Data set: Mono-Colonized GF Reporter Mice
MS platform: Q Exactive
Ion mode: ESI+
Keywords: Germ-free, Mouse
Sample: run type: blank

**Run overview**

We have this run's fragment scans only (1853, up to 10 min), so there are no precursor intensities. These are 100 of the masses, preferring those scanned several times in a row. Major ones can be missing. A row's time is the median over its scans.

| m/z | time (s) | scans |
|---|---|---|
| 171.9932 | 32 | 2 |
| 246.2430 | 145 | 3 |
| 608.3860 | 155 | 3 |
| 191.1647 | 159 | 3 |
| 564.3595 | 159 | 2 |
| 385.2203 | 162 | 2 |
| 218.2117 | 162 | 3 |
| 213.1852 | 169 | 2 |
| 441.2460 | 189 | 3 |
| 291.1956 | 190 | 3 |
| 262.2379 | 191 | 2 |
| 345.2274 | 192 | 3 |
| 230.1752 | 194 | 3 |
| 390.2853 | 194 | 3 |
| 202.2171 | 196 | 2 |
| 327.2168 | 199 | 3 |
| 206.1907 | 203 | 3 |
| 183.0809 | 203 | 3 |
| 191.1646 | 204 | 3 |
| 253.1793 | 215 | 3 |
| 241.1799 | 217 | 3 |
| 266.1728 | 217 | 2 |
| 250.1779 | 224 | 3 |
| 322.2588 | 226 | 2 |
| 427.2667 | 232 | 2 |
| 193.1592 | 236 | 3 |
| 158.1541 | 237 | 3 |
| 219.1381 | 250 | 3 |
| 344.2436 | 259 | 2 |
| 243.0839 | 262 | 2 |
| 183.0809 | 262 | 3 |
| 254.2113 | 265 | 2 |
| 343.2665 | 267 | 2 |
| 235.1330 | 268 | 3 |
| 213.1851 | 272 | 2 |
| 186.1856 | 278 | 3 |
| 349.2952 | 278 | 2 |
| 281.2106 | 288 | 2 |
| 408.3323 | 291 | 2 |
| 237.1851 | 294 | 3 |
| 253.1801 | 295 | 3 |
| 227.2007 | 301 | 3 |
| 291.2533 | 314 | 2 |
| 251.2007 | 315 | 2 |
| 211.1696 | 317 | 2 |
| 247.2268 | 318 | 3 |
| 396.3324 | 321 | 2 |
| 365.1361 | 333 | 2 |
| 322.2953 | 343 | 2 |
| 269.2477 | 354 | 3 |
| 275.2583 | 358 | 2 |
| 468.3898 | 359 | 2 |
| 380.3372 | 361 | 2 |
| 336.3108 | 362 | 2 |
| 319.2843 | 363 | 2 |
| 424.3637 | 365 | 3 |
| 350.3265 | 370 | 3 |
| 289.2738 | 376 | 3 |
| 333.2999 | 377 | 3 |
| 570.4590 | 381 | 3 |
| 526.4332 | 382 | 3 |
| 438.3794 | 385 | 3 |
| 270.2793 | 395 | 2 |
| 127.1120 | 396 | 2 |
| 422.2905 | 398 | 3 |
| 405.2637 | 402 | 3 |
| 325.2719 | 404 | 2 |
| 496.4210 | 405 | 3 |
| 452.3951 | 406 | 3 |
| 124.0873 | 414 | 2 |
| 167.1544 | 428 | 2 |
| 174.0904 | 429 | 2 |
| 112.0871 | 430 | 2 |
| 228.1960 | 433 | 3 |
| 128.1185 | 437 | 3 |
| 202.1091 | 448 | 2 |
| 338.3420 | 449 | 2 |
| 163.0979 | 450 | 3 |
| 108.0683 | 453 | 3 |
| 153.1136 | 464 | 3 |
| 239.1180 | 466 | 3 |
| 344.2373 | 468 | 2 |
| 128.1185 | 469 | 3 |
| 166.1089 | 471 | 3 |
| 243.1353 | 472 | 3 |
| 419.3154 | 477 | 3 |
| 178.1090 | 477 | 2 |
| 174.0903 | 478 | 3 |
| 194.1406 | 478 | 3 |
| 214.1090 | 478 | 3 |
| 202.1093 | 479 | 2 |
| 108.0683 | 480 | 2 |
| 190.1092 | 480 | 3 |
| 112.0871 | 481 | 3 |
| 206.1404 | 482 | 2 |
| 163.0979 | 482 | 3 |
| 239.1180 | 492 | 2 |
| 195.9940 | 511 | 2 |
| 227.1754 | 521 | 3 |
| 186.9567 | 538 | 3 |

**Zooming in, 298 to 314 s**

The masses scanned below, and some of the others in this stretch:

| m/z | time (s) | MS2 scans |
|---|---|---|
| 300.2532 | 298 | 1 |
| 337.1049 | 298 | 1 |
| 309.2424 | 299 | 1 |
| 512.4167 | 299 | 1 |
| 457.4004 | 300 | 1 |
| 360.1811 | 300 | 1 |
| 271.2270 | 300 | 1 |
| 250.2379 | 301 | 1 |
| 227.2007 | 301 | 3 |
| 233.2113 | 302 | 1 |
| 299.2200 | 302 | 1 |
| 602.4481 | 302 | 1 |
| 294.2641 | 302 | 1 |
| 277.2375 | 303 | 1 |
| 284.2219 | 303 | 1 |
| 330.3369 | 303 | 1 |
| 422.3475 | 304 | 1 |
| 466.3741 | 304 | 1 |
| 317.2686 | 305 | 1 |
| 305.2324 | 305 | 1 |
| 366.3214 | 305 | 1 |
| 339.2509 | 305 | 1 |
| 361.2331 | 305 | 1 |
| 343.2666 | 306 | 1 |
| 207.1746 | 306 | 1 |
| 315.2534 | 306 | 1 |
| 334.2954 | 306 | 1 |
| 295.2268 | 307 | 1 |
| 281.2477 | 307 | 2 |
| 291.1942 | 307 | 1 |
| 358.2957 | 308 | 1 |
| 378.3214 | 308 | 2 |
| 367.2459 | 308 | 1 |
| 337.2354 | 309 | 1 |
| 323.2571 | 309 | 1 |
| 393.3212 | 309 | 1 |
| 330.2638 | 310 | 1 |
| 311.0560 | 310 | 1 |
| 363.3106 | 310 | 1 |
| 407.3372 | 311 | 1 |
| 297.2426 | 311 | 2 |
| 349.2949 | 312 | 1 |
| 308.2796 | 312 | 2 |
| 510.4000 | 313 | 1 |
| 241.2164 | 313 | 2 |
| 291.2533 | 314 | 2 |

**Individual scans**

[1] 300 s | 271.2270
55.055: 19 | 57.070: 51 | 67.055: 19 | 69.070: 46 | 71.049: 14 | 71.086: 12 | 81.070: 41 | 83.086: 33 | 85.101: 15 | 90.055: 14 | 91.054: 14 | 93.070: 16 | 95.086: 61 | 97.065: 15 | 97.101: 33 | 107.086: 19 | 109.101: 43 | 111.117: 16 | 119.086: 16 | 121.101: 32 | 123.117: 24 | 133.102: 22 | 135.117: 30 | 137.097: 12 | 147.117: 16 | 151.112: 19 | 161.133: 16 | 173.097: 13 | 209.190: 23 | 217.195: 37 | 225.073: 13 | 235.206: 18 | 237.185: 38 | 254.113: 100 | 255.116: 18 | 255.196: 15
Precursor loses 2 H2O to 235.206, 3 H2O to 217.195. Ion formula C16H31O3+; adduct and structure open.

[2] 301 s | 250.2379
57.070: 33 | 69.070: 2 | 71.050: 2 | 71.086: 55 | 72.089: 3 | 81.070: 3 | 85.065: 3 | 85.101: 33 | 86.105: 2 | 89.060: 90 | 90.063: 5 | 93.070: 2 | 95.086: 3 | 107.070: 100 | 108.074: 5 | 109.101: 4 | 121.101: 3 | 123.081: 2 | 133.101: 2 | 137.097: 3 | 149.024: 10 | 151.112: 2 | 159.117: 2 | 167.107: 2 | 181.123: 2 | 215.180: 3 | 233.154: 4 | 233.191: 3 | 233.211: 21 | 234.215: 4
Assigned ions: 107.070 C4H11O3+, 85.101 C6H13+, 71.086 C5H11+, 57.070 C4H9+. Likely formula C13H28O3 ([M+NH4]+, ion C13H32NO3+). Class: Organooxygen compounds.
Ranked candidates for C13H28O3 [M+NH4]+: 2-(2-nonoxyethoxy)ethanol, CCCCCCCCCOCCOCCO (41%) | 2-[2-(7-methyloctoxy)ethoxy]ethanol, CC(C)CCCCCCOCCOCCO (9%) | 2-[2-(6-methyloctoxy)ethoxy]ethanol, CCC(C)CCCCCOCCOCCO (4%) | none of these (46%)

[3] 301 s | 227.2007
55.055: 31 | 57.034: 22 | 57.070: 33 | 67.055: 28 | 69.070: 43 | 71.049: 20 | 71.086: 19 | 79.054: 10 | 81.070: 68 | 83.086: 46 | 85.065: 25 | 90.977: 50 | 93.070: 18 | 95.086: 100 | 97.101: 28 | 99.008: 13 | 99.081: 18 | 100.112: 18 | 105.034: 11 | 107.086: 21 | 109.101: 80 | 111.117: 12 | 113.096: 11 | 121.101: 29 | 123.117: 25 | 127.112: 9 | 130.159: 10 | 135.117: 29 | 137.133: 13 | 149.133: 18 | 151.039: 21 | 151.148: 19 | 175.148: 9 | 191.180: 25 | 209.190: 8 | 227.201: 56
Peaks explained: 109.101 C8H13+, 95.086 C7H11+, 83.086 C6H11+, 81.070 C6H9+, 69.070 C5H9+, 57.070 C4H9+. Likely formula C14H26O2 ([M+H]+, ion C14H27O2+). Class: Fatty Acyls.

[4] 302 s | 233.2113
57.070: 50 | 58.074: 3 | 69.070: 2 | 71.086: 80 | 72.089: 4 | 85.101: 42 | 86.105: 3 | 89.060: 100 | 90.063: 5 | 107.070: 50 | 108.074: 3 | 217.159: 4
Comes out with scan 2, and together they fit one molecule, C13H28O3, as [M+NH4]+ there and [M+H]+ here. Fragment formulas: 107.070 C4H11O3+, 85.101 C6H13+, 71.086 C5H11+, 57.070 C4H9+. Tentatively 2-(2-nonoxyethoxy)ethanol, CCCCCCCCCOCCOCCO (C13H28O3, [M+H]+). Class: Organooxygen compounds.
Ranked candidates for C13H28O3 [M+H]+: 2-(2-nonoxyethoxy)ethanol, CCCCCCCCCOCCOCCO (57%) | 2-[2-(7-methyloctoxy)ethoxy]ethanol, CC(C)CCCCCCOCCOCCO (4%) | none of these (39%)

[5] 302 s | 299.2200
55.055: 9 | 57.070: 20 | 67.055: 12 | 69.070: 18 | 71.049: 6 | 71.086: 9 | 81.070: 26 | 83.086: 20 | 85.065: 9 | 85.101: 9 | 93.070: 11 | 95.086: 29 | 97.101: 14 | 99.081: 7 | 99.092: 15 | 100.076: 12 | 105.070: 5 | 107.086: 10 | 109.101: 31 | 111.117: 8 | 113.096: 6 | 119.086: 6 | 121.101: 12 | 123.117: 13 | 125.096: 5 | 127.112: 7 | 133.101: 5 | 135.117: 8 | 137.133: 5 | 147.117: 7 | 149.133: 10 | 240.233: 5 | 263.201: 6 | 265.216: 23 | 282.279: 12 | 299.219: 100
Likely formula C15H32O4 ([M+Na]+, ion C15H32NaO4+). Class: Organooxygen compounds. Another ion of the same compound would help confirm this.

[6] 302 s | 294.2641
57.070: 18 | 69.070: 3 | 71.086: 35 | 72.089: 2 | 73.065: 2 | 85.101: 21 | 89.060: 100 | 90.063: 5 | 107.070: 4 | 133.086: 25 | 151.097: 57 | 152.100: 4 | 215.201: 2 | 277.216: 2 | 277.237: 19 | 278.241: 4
Comes out with scan 5, and together they fit one molecule, C15H32O4, as [M+Na]+ there and [M+NH4]+ here. That would make the ion C15H36NO4+.
Ranked candidates for C15H32O4 [M+NH4]+: 2-[2-(2-nonoxyethoxy)ethoxy]ethanol, CCCCCCCCCOCCOCCOCCO (49%) | 2-[2-[2-(7-methyloctoxy)ethoxy]ethoxy]ethanol, CC(C)CCCCCCOCCOCCOCCO (4%) | 2-[2-[2-(6-methyloctoxy)ethoxy]ethoxy]ethanol, CCC(C)CCCCCOCCOCCOCCO (4%) | none of these (43%)

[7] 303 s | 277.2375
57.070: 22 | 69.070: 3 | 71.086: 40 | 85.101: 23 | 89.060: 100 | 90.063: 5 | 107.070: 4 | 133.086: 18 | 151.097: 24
Comes out with scan 5, and the two masses fit one molecule, C15H32O4, as [M+Na]+ there and [M+H]+ here. Assigned ions: 151.097 C6H15O4+, 107.070 C4H11O3+, 85.101 C6H13+, 71.086 C5H11+, 57.070 C4H9+. Tentatively 2-[2-(2-nonoxyethoxy)ethoxy]ethanol, CCCCCCCCCOCCOCCOCCO (C15H32O4, [M+H]+). Class: Organooxygen compounds.
Ranked candidates for C15H32O4 [M+H]+: 2-[2-(2-nonoxyethoxy)ethoxy]ethanol, CCCCCCCCCOCCOCCOCCO (64%) | none of these (36%)

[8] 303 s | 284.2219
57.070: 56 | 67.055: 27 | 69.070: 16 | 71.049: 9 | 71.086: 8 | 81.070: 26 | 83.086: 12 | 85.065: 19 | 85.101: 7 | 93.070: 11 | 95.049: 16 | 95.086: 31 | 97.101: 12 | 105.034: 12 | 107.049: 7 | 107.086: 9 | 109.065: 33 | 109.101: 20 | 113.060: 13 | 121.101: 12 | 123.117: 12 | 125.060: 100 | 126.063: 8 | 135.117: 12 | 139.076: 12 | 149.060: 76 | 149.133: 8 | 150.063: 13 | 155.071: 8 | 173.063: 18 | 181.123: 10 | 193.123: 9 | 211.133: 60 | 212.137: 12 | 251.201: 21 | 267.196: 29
Assigned product ions: 211.133 C12H19O3+, 149.060 C9H9O2+, 125.060 C7H9O2+. Ion formula C16H30NO3+; adduct and structure open.

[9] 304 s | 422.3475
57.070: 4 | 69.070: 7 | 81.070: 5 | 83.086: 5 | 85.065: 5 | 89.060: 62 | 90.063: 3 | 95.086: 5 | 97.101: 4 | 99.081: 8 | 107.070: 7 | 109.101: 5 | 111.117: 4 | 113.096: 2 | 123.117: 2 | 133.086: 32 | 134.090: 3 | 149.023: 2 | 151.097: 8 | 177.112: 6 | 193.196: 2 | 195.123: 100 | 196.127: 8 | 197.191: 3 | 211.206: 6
Fragment formulas: 211.206 C14H27O+, 195.123 C8H19O5+, 151.097 C6H15O4+, 107.070 C4H11O3+, 99.081 C6H11O+, 69.070 C5H9+. Likely formula C22H44O6 ([M+NH4]+, ion C22H48NO6+).

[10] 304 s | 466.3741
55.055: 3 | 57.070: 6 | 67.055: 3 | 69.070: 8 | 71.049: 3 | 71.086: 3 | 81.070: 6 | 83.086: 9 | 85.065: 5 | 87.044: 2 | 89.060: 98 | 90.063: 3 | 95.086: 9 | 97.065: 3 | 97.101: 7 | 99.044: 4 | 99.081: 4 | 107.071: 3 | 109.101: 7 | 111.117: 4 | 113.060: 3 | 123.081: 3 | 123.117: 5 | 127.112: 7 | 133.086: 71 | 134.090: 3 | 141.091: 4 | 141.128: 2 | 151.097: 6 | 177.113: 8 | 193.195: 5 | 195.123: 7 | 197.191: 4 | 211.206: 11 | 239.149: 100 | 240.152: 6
Fragments: 239.149 C10H23O6+, 211.206 C14H27O+. Likely formula C24H48O7 ([M+NH4]+, ion C24H52NO7+).

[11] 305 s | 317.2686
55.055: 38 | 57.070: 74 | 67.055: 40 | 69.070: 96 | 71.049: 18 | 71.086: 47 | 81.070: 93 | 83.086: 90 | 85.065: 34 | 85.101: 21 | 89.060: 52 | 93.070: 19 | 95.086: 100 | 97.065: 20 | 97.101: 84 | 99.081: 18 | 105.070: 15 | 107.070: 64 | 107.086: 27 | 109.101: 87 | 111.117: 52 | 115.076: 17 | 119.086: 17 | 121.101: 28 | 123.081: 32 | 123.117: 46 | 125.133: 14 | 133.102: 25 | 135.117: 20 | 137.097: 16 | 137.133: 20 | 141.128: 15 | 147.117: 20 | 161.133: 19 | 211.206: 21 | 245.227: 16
Fragment formulas: 109.101 C8H13+, 97.101 C7H13+, 95.086 C7H11+, 83.086 C6H11+, 81.070 C6H9+, 69.070 C5H9+. Likely 9,10-Dihydroxystearic acid, CCCCCCCCC(O)C(O)CCCCCCCC(=O)O or a close isomer (C18H36O4, [M+H]+). Class: Fatty Acyls.

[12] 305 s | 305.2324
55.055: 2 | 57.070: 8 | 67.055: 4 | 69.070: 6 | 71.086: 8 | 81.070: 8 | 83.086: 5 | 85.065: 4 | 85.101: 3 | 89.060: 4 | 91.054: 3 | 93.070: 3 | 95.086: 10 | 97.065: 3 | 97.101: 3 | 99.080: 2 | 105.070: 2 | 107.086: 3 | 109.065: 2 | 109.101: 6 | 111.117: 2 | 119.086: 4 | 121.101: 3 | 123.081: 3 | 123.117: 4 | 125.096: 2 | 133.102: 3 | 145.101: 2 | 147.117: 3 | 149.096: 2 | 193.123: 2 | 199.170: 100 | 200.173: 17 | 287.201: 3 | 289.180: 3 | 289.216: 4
Assigned ions: 199.170 C12H23O2+, 95.086 C7H11+. Likely formula C16H32O5 ([M+H]+, ion C16H33O5+).
Ranked candidates for C16H32O5 [M+H]+: 2-[2-(2-hydroxyethoxy)ethoxy]ethyl decanoate, CCCCCCCCCC(=O)OCCOCCOCCO (45%) | none of these (55%)

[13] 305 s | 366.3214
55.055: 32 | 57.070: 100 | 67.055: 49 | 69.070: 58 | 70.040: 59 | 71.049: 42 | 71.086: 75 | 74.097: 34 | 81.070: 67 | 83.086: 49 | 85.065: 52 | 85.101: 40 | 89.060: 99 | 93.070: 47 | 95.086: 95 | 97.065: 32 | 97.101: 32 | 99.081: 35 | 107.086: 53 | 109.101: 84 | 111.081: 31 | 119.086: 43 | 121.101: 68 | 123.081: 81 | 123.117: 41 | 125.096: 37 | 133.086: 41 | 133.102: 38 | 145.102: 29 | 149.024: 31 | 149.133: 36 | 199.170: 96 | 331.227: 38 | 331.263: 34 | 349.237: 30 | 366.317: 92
Fragments with one fitting formula: 123.081 C8H11O+, 109.101 C8H13+, 95.086 C7H11+, 89.060 C4H9O2+, 57.070 C4H9+. Commonly read as 89.060 (polyethylene glycol unit), though other structures fit. No confident formula. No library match.

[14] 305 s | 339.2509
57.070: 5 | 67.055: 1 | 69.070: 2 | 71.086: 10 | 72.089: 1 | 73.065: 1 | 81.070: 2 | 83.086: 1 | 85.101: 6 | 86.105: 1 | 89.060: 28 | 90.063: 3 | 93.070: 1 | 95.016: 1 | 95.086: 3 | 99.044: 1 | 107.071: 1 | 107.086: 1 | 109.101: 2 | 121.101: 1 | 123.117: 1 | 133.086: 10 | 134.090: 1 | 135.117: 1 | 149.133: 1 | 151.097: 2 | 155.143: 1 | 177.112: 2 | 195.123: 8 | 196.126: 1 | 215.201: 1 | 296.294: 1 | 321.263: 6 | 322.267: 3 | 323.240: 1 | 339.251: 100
Comes out with scan 11, and the two masses fit one molecule, C18H36O4, as [M+H]+ there and [M+Na]+ here. So this ion is probably C18H36NaO4+.

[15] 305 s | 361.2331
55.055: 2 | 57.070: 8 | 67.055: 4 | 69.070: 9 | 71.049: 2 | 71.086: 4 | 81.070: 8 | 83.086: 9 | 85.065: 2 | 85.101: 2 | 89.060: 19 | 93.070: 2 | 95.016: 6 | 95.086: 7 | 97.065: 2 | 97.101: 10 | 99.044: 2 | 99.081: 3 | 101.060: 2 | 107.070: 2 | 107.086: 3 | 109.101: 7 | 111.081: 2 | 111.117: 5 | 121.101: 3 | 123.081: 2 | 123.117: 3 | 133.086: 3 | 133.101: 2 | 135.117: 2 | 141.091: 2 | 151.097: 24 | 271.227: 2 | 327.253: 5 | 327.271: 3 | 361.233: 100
Appears at about the same time as scan 11, and the two masses fit one molecule, C18H36O4, as [M+H]+ there and [M+2Na-H]+ here. From this scan alone: Assigned product ions: 151.097 C6H15O4+, 97.101 C7H13+, 89.060 C4H9O2+. Formula only (level 4): C17H32N2O6, [M+H]+.

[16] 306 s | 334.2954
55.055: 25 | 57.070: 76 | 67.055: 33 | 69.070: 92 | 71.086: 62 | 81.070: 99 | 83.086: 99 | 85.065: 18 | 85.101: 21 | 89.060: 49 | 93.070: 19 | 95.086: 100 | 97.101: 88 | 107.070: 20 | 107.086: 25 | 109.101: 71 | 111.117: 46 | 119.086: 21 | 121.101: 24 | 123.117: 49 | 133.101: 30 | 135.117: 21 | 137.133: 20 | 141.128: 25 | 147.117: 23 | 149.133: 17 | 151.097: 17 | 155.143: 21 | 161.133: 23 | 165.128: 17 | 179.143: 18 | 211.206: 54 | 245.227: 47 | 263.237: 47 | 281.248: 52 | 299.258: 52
Appears at about the same time as scan 11, and the two masses fit one molecule, C18H36O4, as [M+H]+ there and [M+NH4]+ here. Fragments: 97.101 C7H13+, 95.086 C7H11+, 83.086 C6H11+, 81.070 C6H9+, 69.070 C5H9+, 57.070 C4H9+. [M+NH4]+ of C18H36O4. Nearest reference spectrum 9,10-Dihydroxystearic acid, CCCCCCCCC(O)C(O)CCCCCCCC(=O)O; the fit is partial, so an isomer is as likely. Lipid shorthand: FA 18:0;O2. Branching and double-bond position are not determined by this spectrum. Class: Fatty Acyls.

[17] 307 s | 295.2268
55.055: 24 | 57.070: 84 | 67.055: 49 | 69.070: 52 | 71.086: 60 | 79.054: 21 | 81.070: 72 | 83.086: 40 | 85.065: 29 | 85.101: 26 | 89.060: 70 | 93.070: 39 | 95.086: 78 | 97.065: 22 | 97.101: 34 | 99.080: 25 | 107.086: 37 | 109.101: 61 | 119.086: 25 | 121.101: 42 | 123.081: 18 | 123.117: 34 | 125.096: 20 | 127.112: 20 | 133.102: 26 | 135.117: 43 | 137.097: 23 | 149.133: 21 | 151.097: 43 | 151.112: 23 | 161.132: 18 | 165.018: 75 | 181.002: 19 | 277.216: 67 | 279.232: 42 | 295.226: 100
Fragments: 95.086 C7H11+, 57.070 C4H9+. Ion formula C18H31O3+; adduct and structure open.

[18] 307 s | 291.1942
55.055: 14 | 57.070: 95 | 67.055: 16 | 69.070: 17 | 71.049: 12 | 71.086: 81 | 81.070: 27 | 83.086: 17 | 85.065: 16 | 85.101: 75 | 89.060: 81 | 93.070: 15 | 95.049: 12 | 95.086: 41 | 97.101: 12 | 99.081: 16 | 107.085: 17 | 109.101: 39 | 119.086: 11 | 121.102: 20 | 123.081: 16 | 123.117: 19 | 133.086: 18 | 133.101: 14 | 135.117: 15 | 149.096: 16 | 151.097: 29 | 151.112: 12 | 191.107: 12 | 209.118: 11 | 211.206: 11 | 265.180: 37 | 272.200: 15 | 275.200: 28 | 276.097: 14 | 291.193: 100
Tentative composition C16H28NaO3+.

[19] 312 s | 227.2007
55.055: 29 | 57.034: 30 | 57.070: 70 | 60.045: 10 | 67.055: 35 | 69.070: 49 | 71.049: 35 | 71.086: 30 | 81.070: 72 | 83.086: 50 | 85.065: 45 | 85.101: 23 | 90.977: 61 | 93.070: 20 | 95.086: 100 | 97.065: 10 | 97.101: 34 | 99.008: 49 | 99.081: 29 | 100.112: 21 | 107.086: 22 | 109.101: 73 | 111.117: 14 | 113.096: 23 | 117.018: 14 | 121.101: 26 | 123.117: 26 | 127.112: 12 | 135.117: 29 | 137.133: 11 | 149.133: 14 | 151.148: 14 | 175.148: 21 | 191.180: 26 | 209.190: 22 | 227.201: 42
Assigned ions: 109.101 C8H13+, 95.086 C7H11+, 81.070 C6H9+. Likely formula C14H26O2 ([M+H]+, ion C14H27O2+).

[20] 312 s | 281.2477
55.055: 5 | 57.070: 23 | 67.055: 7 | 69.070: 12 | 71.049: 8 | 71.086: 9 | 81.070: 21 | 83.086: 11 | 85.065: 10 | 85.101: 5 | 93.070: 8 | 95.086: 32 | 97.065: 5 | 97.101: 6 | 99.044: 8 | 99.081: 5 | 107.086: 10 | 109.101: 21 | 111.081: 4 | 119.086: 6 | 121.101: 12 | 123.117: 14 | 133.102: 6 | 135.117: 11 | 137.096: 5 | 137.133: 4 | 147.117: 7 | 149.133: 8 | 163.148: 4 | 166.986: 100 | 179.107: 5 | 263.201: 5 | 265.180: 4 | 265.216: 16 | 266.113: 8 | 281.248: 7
Comes out with scan 11, and together they fit one molecule, C18H36O4, as [M+H]+ there and [M+H-2H2O]+ here. So this ion is probably C18H33O2+.

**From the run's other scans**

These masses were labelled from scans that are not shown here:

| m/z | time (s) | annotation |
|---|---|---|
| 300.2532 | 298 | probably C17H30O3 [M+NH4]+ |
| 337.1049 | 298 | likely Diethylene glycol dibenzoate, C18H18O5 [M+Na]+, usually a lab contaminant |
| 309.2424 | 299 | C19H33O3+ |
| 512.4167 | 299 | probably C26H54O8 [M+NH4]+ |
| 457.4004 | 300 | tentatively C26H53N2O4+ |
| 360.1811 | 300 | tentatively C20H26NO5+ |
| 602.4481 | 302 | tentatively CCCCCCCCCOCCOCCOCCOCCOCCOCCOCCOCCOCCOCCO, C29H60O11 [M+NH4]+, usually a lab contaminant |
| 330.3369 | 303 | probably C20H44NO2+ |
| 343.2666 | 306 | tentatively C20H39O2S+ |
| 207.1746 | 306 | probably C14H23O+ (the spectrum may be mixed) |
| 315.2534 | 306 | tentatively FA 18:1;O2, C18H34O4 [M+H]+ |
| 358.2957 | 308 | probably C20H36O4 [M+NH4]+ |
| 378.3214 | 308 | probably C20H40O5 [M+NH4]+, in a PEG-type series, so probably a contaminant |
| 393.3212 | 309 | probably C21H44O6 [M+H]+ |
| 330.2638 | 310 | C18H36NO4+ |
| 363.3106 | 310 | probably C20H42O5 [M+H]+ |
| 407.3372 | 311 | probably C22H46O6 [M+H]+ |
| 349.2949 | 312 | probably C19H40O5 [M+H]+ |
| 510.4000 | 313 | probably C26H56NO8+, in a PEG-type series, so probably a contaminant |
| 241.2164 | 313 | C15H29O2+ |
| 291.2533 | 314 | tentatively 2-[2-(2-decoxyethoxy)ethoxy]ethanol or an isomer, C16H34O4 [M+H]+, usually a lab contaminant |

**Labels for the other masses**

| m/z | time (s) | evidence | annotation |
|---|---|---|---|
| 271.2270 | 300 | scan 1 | C16H31O3+ |
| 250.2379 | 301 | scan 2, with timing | probably [M+NH4]+ of the molecule that gives 233.2113 (tentatively 2-(2-nonoxyethoxy)ethanol), usually a lab contaminant |
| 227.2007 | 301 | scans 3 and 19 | probably C14H26O2 [M+H]+ |
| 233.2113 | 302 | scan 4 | tentatively 2-(2-nonoxyethoxy)ethanol, C13H28O3 [M+H]+, usually a lab contaminant |
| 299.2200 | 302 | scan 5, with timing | probably [M+Na]+ of the molecule that gives 277.2375 (tentatively 2-[2-(2-nonoxyethoxy)ethoxy]ethanol), usually a lab contaminant |
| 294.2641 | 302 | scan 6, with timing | probably [M+NH4]+ of the molecule that gives 277.2375 (tentatively 2-[2-(2-nonoxyethoxy)ethoxy]ethanol), usually a lab contaminant |
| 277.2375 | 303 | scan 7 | tentatively 2-[2-(2-nonoxyethoxy)ethoxy]ethanol, C15H32O4 [M+H]+, usually a lab contaminant |
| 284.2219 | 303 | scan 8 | C16H30NO3+ |
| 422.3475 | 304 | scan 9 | probably C22H44O6 [M+NH4]+, in a PEG-type series, so probably a contaminant |
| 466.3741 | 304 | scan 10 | probably C24H48O7 [M+NH4]+, in a PEG-type series, so probably a contaminant |
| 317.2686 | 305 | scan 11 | likely 9,10-Dihydroxystearic acid or an isomer, C18H36O4 [M+H]+ |
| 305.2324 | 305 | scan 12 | probably C16H32O5 [M+H]+ |
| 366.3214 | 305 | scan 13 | unassigned |
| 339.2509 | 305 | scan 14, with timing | probably [M+Na]+ of the molecule that gives 317.2686 (likely 9,10-Dihydroxystearic acid or an isomer) |
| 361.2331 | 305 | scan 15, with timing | probably C17H32N2O6 [M+H]+, though it may just be [M+2Na-H]+ of the molecule that gives 317.2686 (likely 9,10-Dihydroxystearic acid or an isomer) |
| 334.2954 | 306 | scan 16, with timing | probably [M+NH4]+ of the molecule that gives 317.2686 (likely 9,10-Dihydroxystearic acid or an isomer) |
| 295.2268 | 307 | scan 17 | C18H31O3+ |
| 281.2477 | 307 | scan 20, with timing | probably [M+H-2H2O]+ of the molecule that gives 317.2686 (likely 9,10-Dihydroxystearic acid or an isomer) |
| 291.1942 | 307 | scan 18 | tentatively C16H28NaO3+ |
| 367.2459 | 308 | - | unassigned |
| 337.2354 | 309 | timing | probably [M+Na]+ of the molecule that gives 315.2534 (tentatively FA 18:1;O2) |
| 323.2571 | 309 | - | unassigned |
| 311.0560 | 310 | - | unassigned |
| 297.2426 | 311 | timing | probably [M+H-H2O]+ of the molecule that gives 315.2534 (tentatively FA 18:1;O2) |
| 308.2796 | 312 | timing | probably [M+NH4]+ of the molecule that gives 291.2533 (tentatively 2-[2-(2-decoxyethoxy)ethoxy]ethanol or an isomer), usually a lab contaminant |

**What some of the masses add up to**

- At 302 s, 2 masses probably come from one molecule, tentatively 2-(2-nonoxyethoxy)ethanol (C13H28O3), usually a lab contaminant: 233.2113 [M+H]+ and 250.2379 [M+NH4]+.
- At 303 s, 3 masses probably come from one molecule, tentatively 2-[2-(2-nonoxyethoxy)ethoxy]ethanol (C15H32O4), usually a lab contaminant: 277.2375 [M+H]+, 299.2200 [M+Na]+ and 294.2641 [M+NH4]+.
- At 305 s, 4 masses probably come from one molecule, likely 9,10-Dihydroxystearic acid or an isomer (C18H36O4): 317.2686 [M+H]+, 339.2509 [M+Na]+, 334.2954 [M+NH4]+ and 281.2477 [M+H-2H2O]+.
- At 306 s, 3 masses probably come from one molecule, tentatively FA 18:1;O2 (C18H34O4): 315.2534 [M+H]+, 337.2354 [M+Na]+ and 297.2426 [M+H-H2O]+.
- At 314 s, 2 masses probably come from one molecule, tentatively 2-[2-(2-decoxyethoxy)ethoxy]ethanol or an isomer (C16H34O4), usually a lab contaminant: 291.2533 [M+H]+ and 308.2796 [M+NH4]+.